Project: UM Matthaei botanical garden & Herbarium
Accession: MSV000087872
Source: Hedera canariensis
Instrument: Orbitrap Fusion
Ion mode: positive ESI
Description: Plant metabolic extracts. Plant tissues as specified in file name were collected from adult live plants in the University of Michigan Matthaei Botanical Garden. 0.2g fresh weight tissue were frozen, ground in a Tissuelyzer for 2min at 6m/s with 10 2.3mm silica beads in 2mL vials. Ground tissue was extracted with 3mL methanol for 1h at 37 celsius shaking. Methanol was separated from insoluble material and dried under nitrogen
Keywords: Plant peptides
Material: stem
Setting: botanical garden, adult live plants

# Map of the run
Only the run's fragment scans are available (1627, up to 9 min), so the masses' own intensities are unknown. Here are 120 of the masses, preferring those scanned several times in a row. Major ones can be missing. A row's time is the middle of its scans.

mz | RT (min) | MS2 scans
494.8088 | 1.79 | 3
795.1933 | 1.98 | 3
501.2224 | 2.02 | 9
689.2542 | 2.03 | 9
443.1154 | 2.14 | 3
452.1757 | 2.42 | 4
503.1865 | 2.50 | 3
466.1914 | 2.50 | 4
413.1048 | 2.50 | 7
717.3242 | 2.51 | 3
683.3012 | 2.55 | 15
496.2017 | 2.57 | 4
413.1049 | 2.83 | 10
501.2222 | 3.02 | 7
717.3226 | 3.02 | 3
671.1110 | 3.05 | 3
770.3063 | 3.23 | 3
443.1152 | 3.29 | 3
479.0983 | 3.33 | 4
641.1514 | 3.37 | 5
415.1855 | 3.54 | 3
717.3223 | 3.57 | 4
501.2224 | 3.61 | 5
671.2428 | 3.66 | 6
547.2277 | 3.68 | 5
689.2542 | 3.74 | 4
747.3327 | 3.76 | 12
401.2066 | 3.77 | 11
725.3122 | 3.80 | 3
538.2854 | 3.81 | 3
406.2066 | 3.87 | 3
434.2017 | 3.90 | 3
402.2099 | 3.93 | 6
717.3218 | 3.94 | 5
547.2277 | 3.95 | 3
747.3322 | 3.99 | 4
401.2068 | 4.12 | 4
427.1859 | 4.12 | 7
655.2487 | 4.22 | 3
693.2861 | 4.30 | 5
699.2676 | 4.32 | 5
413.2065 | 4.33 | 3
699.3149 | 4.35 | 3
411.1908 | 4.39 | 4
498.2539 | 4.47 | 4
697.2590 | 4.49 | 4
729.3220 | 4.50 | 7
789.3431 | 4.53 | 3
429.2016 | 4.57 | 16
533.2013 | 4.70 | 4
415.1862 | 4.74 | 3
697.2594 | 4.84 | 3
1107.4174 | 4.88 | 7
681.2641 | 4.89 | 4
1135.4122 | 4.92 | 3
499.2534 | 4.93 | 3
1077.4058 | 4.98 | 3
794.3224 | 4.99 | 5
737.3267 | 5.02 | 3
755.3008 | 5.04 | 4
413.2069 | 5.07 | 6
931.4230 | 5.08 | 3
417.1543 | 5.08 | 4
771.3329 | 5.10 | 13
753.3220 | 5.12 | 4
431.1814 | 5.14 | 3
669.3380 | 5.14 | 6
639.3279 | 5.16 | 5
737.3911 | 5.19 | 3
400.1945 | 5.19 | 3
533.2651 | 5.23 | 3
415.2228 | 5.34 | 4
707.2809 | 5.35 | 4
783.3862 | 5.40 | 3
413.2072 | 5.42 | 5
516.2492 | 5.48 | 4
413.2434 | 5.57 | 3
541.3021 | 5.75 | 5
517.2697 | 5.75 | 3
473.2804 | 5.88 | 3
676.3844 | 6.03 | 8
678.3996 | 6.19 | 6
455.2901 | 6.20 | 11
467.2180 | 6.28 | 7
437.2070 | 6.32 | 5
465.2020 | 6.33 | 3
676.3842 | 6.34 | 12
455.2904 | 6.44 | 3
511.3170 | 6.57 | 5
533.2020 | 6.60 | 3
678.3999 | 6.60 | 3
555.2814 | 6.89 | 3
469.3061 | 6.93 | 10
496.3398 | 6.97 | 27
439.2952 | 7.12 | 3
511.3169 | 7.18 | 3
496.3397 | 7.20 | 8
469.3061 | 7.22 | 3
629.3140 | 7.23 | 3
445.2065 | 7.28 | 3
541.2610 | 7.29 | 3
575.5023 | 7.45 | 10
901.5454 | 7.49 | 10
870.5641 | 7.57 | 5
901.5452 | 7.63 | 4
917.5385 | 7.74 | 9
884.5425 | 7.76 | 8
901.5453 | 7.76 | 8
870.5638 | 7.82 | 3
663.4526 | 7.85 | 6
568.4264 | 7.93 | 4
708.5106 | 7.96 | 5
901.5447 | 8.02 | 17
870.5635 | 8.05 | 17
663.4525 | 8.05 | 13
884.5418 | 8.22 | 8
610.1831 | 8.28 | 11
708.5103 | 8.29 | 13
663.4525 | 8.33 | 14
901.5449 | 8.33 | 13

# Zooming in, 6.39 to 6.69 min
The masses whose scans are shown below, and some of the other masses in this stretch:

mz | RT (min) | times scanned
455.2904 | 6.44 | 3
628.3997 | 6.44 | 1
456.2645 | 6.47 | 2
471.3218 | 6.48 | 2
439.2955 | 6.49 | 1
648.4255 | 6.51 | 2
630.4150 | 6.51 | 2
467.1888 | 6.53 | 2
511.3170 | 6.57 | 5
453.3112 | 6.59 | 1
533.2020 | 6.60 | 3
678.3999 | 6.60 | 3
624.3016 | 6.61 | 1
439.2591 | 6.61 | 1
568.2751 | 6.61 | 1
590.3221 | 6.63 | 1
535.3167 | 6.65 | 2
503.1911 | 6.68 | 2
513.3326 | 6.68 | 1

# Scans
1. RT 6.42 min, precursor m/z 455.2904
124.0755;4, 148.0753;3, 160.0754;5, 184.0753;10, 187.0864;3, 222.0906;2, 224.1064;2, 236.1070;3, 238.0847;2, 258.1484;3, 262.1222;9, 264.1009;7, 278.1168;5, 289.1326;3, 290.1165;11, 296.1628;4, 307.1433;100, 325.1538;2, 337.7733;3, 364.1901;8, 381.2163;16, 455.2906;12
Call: Ion formula probably C27H39N2O4+. Some main peaks are unassigned, so the spectrum may be mixed.

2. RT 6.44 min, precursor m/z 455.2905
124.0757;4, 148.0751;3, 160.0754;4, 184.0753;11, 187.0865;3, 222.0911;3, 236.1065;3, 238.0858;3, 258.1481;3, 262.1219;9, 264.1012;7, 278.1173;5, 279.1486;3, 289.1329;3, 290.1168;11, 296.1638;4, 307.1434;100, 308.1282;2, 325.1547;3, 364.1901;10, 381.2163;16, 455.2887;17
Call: Ion formula probably C27H39N2O4+. Some main peaks are unassigned, so the spectrum may be mixed.

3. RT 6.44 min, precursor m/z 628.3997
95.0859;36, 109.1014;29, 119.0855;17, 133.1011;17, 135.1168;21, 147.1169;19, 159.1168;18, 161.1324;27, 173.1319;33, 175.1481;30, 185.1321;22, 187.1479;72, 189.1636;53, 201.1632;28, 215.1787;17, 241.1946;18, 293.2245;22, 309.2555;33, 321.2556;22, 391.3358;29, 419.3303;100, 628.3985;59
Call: Fragments with one fitting formula: 173.1319 C13H17+, 161.1324 C12H17+, 159.1168 C12H15+, 147.1169 C11H15+, 135.1168 C10H15+, 133.1011 C10H13+, 119.0855 C9H11+, 109.1014 C8H13+, 95.0859 C7H11+. No formula scored well. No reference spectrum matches.

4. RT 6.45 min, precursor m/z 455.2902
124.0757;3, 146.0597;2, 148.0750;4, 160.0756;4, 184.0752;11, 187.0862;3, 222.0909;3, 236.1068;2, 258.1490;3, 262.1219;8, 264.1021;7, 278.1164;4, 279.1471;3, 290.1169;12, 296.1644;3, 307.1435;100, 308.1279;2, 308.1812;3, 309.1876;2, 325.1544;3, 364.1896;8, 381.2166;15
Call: Ion formula probably C27H39N2O4+. Some main peaks are unassigned, so the spectrum may be mixed.

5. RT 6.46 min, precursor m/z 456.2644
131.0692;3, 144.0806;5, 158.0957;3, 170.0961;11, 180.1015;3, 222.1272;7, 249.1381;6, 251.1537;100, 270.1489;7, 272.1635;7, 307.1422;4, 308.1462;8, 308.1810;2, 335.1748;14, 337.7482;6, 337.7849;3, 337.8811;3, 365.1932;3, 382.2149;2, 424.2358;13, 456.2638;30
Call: The ion is C29H34N3O2+.
Annotated peaks:
  144.0806 C10H10N+
  170.0961 C12H12N+
  222.1272 C16H16N+
  249.1381 C17H17N2+
  251.1537 C17H19N2+
  270.1489 C17H20NO2+
  272.1635 C17H22NO2+
  335.1748 C21H23N2O2+
  456.2638 C29H34N3O2+ precursor

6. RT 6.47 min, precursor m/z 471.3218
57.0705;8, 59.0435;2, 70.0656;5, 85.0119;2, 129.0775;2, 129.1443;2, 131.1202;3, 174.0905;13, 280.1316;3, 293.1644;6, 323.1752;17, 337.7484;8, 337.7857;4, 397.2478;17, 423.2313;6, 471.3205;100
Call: Ion formula probably C28H43N2O4+. This scan alone may not settle the call.

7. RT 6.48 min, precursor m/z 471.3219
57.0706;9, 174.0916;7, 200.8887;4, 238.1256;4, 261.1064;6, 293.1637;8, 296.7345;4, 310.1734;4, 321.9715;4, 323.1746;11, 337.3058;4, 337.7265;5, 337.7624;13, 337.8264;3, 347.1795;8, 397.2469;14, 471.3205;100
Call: Ion formula probably C28H43N2O4+. This scan alone may not settle the call.

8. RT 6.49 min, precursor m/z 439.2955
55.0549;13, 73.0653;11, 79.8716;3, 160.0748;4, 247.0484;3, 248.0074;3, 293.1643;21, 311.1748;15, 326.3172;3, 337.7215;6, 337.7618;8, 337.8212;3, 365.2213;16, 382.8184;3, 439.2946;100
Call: Candidate ion formulas, none certain: C27H39N2O3+, score 0.10. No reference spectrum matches.

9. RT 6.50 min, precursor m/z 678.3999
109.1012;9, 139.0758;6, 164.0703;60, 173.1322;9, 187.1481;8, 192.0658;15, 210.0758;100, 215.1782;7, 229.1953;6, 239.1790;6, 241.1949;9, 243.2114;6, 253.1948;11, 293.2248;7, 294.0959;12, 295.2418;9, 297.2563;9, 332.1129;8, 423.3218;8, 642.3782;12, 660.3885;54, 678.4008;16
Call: Ion formula probably C40H56NO8+.
Annotated peaks:
  109.1012 C8H13+
  139.0758 C8H11O2+
  164.0703 C9H10NO2+
  173.1322 C13H17+
  187.1481 C14H19+
  192.0658 C10H10NO3+
  210.0758 C10H12NO4+
  215.1782 C16H23+
  229.1953 C17H25+
  239.1790 C18H23+
  241.1949 C18H25+
  243.2114 C18H27+
  253.1948 C19H25+
  294.0959 C14H16NO6+
  295.2418 C22H31+
  332.1129 C17H18NO6+
  642.3782 C40H52NO6+ (2 H2O lost)
  660.3885 C40H54NO7+ (H2O lost)
  678.4008 C40H56NO8+ precursor

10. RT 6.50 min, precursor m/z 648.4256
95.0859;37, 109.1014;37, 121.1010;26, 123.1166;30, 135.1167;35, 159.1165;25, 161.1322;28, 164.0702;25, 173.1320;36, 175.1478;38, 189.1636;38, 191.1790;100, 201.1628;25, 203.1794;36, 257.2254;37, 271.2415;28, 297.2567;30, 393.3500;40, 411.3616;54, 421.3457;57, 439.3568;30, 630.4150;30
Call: Losses from the precursor: H2O to 630.4150. Candidate ion formulas, none certain: C40H58NO6+, score 0.73. If C40H58NO6+: peaks explained: 630.4150 C40H56NO5+, 439.3568 C30H47O2+, 421.3457 C30H45O+, 411.3616 C29H47O+, 393.3500 C29H45+, 297.2567 C22H33+, 271.2415 C20H31+, 257.2254 C19H29+, 203.1794 C15H23+, 201.1628 C15H21+, 191.1790 C14H23+, 189.1636 C14H21+, 175.1478 C13H19+, 173.1320 C13H17+, 164.0702 C9H10NO2+, 161.1322 C12H17+, 159.1165 C12H15+, 135.1167 C10H15+, 123.1166 C9H15+, 121.1010 C9H13+, 109.1014 C8H13+, 95.0859 C7H11+. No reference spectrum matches.

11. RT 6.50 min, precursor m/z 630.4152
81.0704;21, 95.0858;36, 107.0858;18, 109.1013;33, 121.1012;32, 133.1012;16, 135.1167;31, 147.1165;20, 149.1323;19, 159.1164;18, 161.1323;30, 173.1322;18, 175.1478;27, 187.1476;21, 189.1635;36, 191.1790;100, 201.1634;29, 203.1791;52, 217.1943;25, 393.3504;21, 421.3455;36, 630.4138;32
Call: Fragments with one fitting formula: 173.1322 C13H17+, 161.1323 C12H17+, 159.1164 C12H15+, 149.1323 C11H17+, 147.1165 C11H15+, 135.1167 C10H15+, 133.1012 C10H13+, 121.1012 C9H13+, 109.1013 C8H13+, 107.0858 C8H11+, 95.0858 C7H11+. Candidate ion formulas, none certain: C40H56NO5+, score 0.27. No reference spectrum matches.

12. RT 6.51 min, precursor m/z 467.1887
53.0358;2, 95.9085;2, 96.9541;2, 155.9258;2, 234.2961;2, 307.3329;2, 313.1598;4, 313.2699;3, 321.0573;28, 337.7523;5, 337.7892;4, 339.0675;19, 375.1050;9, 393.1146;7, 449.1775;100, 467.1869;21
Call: Losses from the precursor: H2O to 449.1775. Candidate ion formulas, none certain: C21H32NaO10+, score 0.51. If right, neutral C21H32O10, [M+Na]+. If C21H32NaO10+: fragment formulas: 449.1775 C21H30NaO9+, 393.1146 C17H22NaO9+, 339.0675 C13H16NaO9+, 321.0573 C13H14NaO8+. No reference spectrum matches.

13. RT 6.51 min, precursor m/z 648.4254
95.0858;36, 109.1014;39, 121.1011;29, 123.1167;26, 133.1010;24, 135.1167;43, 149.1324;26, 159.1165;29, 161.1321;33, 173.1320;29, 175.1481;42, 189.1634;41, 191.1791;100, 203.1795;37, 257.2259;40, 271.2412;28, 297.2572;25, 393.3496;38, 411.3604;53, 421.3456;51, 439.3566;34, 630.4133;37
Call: Fragments with one fitting formula: 173.1320 C13H17+, 161.1321 C12H17+, 159.1165 C12H15+, 149.1324 C11H17+, 135.1167 C10H15+, 133.1010 C10H13+, 123.1167 C9H15+, 121.1011 C9H13+, 109.1014 C8H13+, 95.0858 C7H11+. No formula scored well. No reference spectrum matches.

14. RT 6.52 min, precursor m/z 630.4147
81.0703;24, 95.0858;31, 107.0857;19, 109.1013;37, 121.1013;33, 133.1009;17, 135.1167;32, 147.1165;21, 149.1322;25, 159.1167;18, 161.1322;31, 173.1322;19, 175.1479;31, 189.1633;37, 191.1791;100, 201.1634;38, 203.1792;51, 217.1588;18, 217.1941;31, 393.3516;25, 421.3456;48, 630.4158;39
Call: Candidate ion formulas, none certain: C40H56NO5+, score 0.68. If C40H56NO5+: assigned ions: 421.3456 C30H45O+, 393.3516 C29H45+, 217.1941 C16H25+, 217.1588 C15H21O+, 203.1792 C15H23+, 201.1634 C15H21+, 191.1791 C14H23+, 189.1633 C14H21+, 175.1479 C13H19+, 173.1322 C13H17+, 161.1322 C12H17+, 159.1167 C12H15+, 149.1322 C11H17+, 147.1165 C11H15+, 135.1167 C10H15+, 133.1009 C10H13+, 121.1013 C9H13+, 109.1013 C8H13+, 107.0857 C8H11+, 95.0858 C7H11+, 81.0703 C6H9+. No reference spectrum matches.

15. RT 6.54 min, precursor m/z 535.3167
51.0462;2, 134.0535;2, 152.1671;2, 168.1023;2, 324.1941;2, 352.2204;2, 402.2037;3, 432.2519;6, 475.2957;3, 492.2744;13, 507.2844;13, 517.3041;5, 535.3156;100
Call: Losses from the precursor: C2H4 to 507.2844, C2H4O2 to 475.2957. No formula scored well. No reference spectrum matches.

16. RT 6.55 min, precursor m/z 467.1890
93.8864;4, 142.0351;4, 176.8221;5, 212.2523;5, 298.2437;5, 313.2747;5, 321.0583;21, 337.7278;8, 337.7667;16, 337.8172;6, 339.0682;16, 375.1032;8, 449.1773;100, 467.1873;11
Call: Candidate ion formulas, none certain: C21H32NaO10+, score 0.33. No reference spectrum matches.

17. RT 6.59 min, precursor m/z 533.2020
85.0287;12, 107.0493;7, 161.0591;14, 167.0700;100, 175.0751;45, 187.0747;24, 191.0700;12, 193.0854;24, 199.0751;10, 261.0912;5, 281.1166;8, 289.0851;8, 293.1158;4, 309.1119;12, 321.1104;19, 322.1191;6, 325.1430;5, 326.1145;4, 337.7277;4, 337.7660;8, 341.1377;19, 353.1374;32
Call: [M+H-H2O]+ of C27H34O12; a weak lead is COc1cc(C2Oc3c(OC)cc(C=CCO)cc3C2COC2OC(CO)C(O)C(O)C2O)cc(OC)c1O or something close to it. Class: 2-arylbenzofuran flavonoids.
Annotated peaks:
  85.0287 C4H5O2+
  107.0493 C7H7O+
  161.0591 C10H9O2+
  167.0700 C9H11O3+
  175.0751 C11H11O2+
  187.0747 C12H11O2+
  191.0700 C11H11O3+
  193.0854 C11H13O3+
  199.0751 C13H11O2+
  261.0912 C18H13O2+
  281.1166 C18H17O3+
  289.0851 C19H13O3+
  309.1119 C19H17O4+
  325.1430 C20H21O4+
  341.1377 C20H21O5+
  353.1374 C21H21O5+

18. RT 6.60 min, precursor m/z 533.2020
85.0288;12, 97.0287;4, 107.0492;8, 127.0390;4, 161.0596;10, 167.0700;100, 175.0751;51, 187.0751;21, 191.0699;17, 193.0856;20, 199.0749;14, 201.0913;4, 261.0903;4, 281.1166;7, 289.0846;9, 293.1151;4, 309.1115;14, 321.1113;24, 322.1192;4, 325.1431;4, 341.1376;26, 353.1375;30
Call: [M+H-H2O]+ of C27H34O12; a weak lead is COc1cc(C2Oc3c(OC)cc(C=CCO)cc3C2COC2OC(CO)C(O)C(O)C2O)cc(OC)c1O or something close to it. Class: 2-arylbenzofuran flavonoids.
Annotated peaks:
  85.0288 C4H5O2+
  107.0492 C7H7O+
  161.0596 C10H9O2+
  167.0700 C9H11O3+
  175.0751 C11H11O2+
  187.0751 C12H11O2+
  191.0699 C11H11O3+
  193.0856 C11H13O3+
  199.0749 C13H11O2+
  281.1166 C18H17O3+
  289.0846 C19H13O3+
  309.1115 C19H17O4+
  321.1113 C20H17O4+
  325.1431 C20H21O4+
  341.1376 C20H21O5+
  353.1375 C21H21O5+

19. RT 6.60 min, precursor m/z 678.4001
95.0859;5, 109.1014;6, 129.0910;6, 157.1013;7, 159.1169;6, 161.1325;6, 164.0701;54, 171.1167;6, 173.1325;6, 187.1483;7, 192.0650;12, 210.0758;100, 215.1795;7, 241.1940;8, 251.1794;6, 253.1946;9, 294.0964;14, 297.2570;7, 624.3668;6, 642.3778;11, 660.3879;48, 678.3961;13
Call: Ion formula probably C40H56NO8+.
Annotated peaks:
  95.0859 C7H11+
  109.1014 C8H13+
  129.0910 C7H13O2+
  157.1013 C12H13+
  159.1169 C12H15+
  161.1325 C12H17+
  164.0701 C9H10NO2+
  171.1167 C13H15+
  173.1325 C13H17+
  187.1483 C14H19+
  192.0650 C10H10NO3+
  210.0758 C10H12NO4+
  215.1795 C16H23+
  241.1940 C18H25+
  251.1794 C19H23+
  253.1946 C19H25+
  294.0964 C14H16NO6+
  297.2570 C22H33+
  624.3668 C40H50NO5+ (3 H2O lost)
  642.3778 C40H52NO6+ (2 H2O lost)
  660.3879 C40H54NO7+ (H2O lost)
  678.3961 C40H56NO8+ precursor

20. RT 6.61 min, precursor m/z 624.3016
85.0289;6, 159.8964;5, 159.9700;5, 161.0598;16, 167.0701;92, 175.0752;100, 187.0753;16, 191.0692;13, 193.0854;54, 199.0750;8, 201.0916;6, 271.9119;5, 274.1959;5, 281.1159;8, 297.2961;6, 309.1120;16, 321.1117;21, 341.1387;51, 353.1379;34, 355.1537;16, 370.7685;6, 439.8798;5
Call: Likely formula C31H42O12 ([M+NH4]+, ion C31H46NO12+).
Possible structures for C31H42O12 [M+NH4]+ (probability):
  0.12 CCCCOCC=Cc1cc(OC)c2c(c1)C(COC1OC(CO)C(O)C(O)C1O)C(c1cc(OC)c(O)c(OC)c1)O2 (in silico)
  0.05 CCCCOCC=Cc1cc(OC)c2c(c1)C(CO)C(c1cc(OC)c(OC3OC(CO)C(O)C(O)C3O)c(OC)c1)O2 (in silico)
  0.83 other
Annotated peaks:
  85.0289 C4H5O2+
  161.0598 C10H9O2+
  167.0701 C9H11O3+
  175.0752 C11H11O2+
  187.0753 C12H11O2+
  191.0692 C11H11O3+
  193.0854 C11H13O3+
  199.0750 C13H11O2+
  201.0916 C13H13O2+
  281.1159 C18H17O3+
  309.1120 C19H17O4+
  321.1117 C20H17O4+
  341.1387 C20H21O5+
  355.1537 C21H23O5+

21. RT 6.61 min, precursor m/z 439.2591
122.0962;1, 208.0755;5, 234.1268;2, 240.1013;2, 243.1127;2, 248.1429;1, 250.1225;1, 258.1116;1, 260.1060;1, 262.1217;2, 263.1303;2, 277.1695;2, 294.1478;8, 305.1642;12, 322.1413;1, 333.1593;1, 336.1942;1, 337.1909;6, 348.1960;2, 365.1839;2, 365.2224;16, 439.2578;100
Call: Losses from the precursor: C3H9NO2 to 348.1960. Fragments with one fitting formula: 122.0962 C8H12N+. Candidate ion formulas, none certain: C26H35N2O4+, score 0.30. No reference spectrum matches.

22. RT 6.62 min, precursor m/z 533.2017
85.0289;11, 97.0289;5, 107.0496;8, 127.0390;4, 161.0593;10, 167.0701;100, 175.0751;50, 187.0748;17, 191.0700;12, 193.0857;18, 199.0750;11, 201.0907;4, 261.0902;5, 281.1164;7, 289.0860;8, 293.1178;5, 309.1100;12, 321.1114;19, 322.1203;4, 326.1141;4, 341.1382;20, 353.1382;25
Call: [M+H-H2O]+ of C27H34O12; a weak lead is COc1cc(C2Oc3c(OC)cc(C=CCO)cc3C2COC2OC(CO)C(O)C(O)C2O)cc(OC)c1O or something close to it. Class: 2-arylbenzofuran flavonoids.
Annotated peaks:
  85.0289 C4H5O2+
  97.0289 C5H5O2+
  107.0496 C7H7O+
  161.0593 C10H9O2+
  167.0701 C9H11O3+
  175.0751 C11H11O2+
  187.0748 C12H11O2+
  191.0700 C11H11O3+
  193.0857 C11H13O3+
  199.0750 C13H11O2+
  201.0907 C13H13O2+
  261.0902 C18H13O2+
  281.1164 C18H17O3+
  289.0860 C19H13O3+
  293.1178 C19H17O3+
  321.1114 C20H17O4+
  341.1382 C20H21O5+
  353.1382 C21H21O5+

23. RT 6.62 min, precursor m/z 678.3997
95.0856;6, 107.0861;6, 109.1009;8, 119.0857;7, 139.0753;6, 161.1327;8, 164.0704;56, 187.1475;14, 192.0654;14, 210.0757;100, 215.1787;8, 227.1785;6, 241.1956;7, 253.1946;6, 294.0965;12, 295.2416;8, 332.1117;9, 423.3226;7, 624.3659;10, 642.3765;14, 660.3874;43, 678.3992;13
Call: Ion formula probably C40H56NO8+.
Annotated peaks:
  95.0856 C7H11+
  107.0861 C8H11+
  109.1009 C8H13+
  119.0857 C9H11+
  139.0753 C8H11O2+
  161.1327 C12H17+
  164.0704 C9H10NO2+
  187.1475 C14H19+
  192.0654 C10H10NO3+
  210.0757 C10H12NO4+
  215.1787 C16H23+
  227.1785 C17H23+
  241.1956 C18H25+
  253.1946 C19H25+
  294.0965 C14H16NO6+
  295.2416 C22H31+
  332.1117 C17H18NO6+
  624.3659 C40H50NO5+ (3 H2O lost)
  642.3765 C40H52NO6+ (2 H2O lost)
  660.3874 C40H54NO7+ (H2O lost)
  678.3992 C40H56NO8+ precursor

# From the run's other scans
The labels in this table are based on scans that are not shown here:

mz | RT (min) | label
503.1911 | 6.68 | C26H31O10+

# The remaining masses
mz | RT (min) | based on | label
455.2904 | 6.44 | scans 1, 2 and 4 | tentatively C27H39N2O4+ (the spectrum may be mixed)
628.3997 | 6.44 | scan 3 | unknown
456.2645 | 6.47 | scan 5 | C29H34N3O2+
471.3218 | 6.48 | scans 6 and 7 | tentatively C28H43N2O4+
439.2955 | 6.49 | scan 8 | unknown
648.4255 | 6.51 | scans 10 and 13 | unknown
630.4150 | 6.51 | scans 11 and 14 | unknown
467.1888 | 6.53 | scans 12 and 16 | unknown
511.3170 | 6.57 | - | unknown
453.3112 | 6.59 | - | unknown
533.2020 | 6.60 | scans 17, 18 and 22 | tentatively COc1cc(C2Oc3c(OC)cc(C=CCO)cc3C2COC2OC(CO)C(O)C(O)C2O)cc(OC)c1O or an isomer, C27H34O12 [M+H-H2O]+
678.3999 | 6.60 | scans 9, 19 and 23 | tentatively C40H56NO8+
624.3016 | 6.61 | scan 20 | probably C31H42O12 [M+NH4]+
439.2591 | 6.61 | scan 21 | unknown
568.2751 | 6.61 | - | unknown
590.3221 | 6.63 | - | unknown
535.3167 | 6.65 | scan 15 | unknown
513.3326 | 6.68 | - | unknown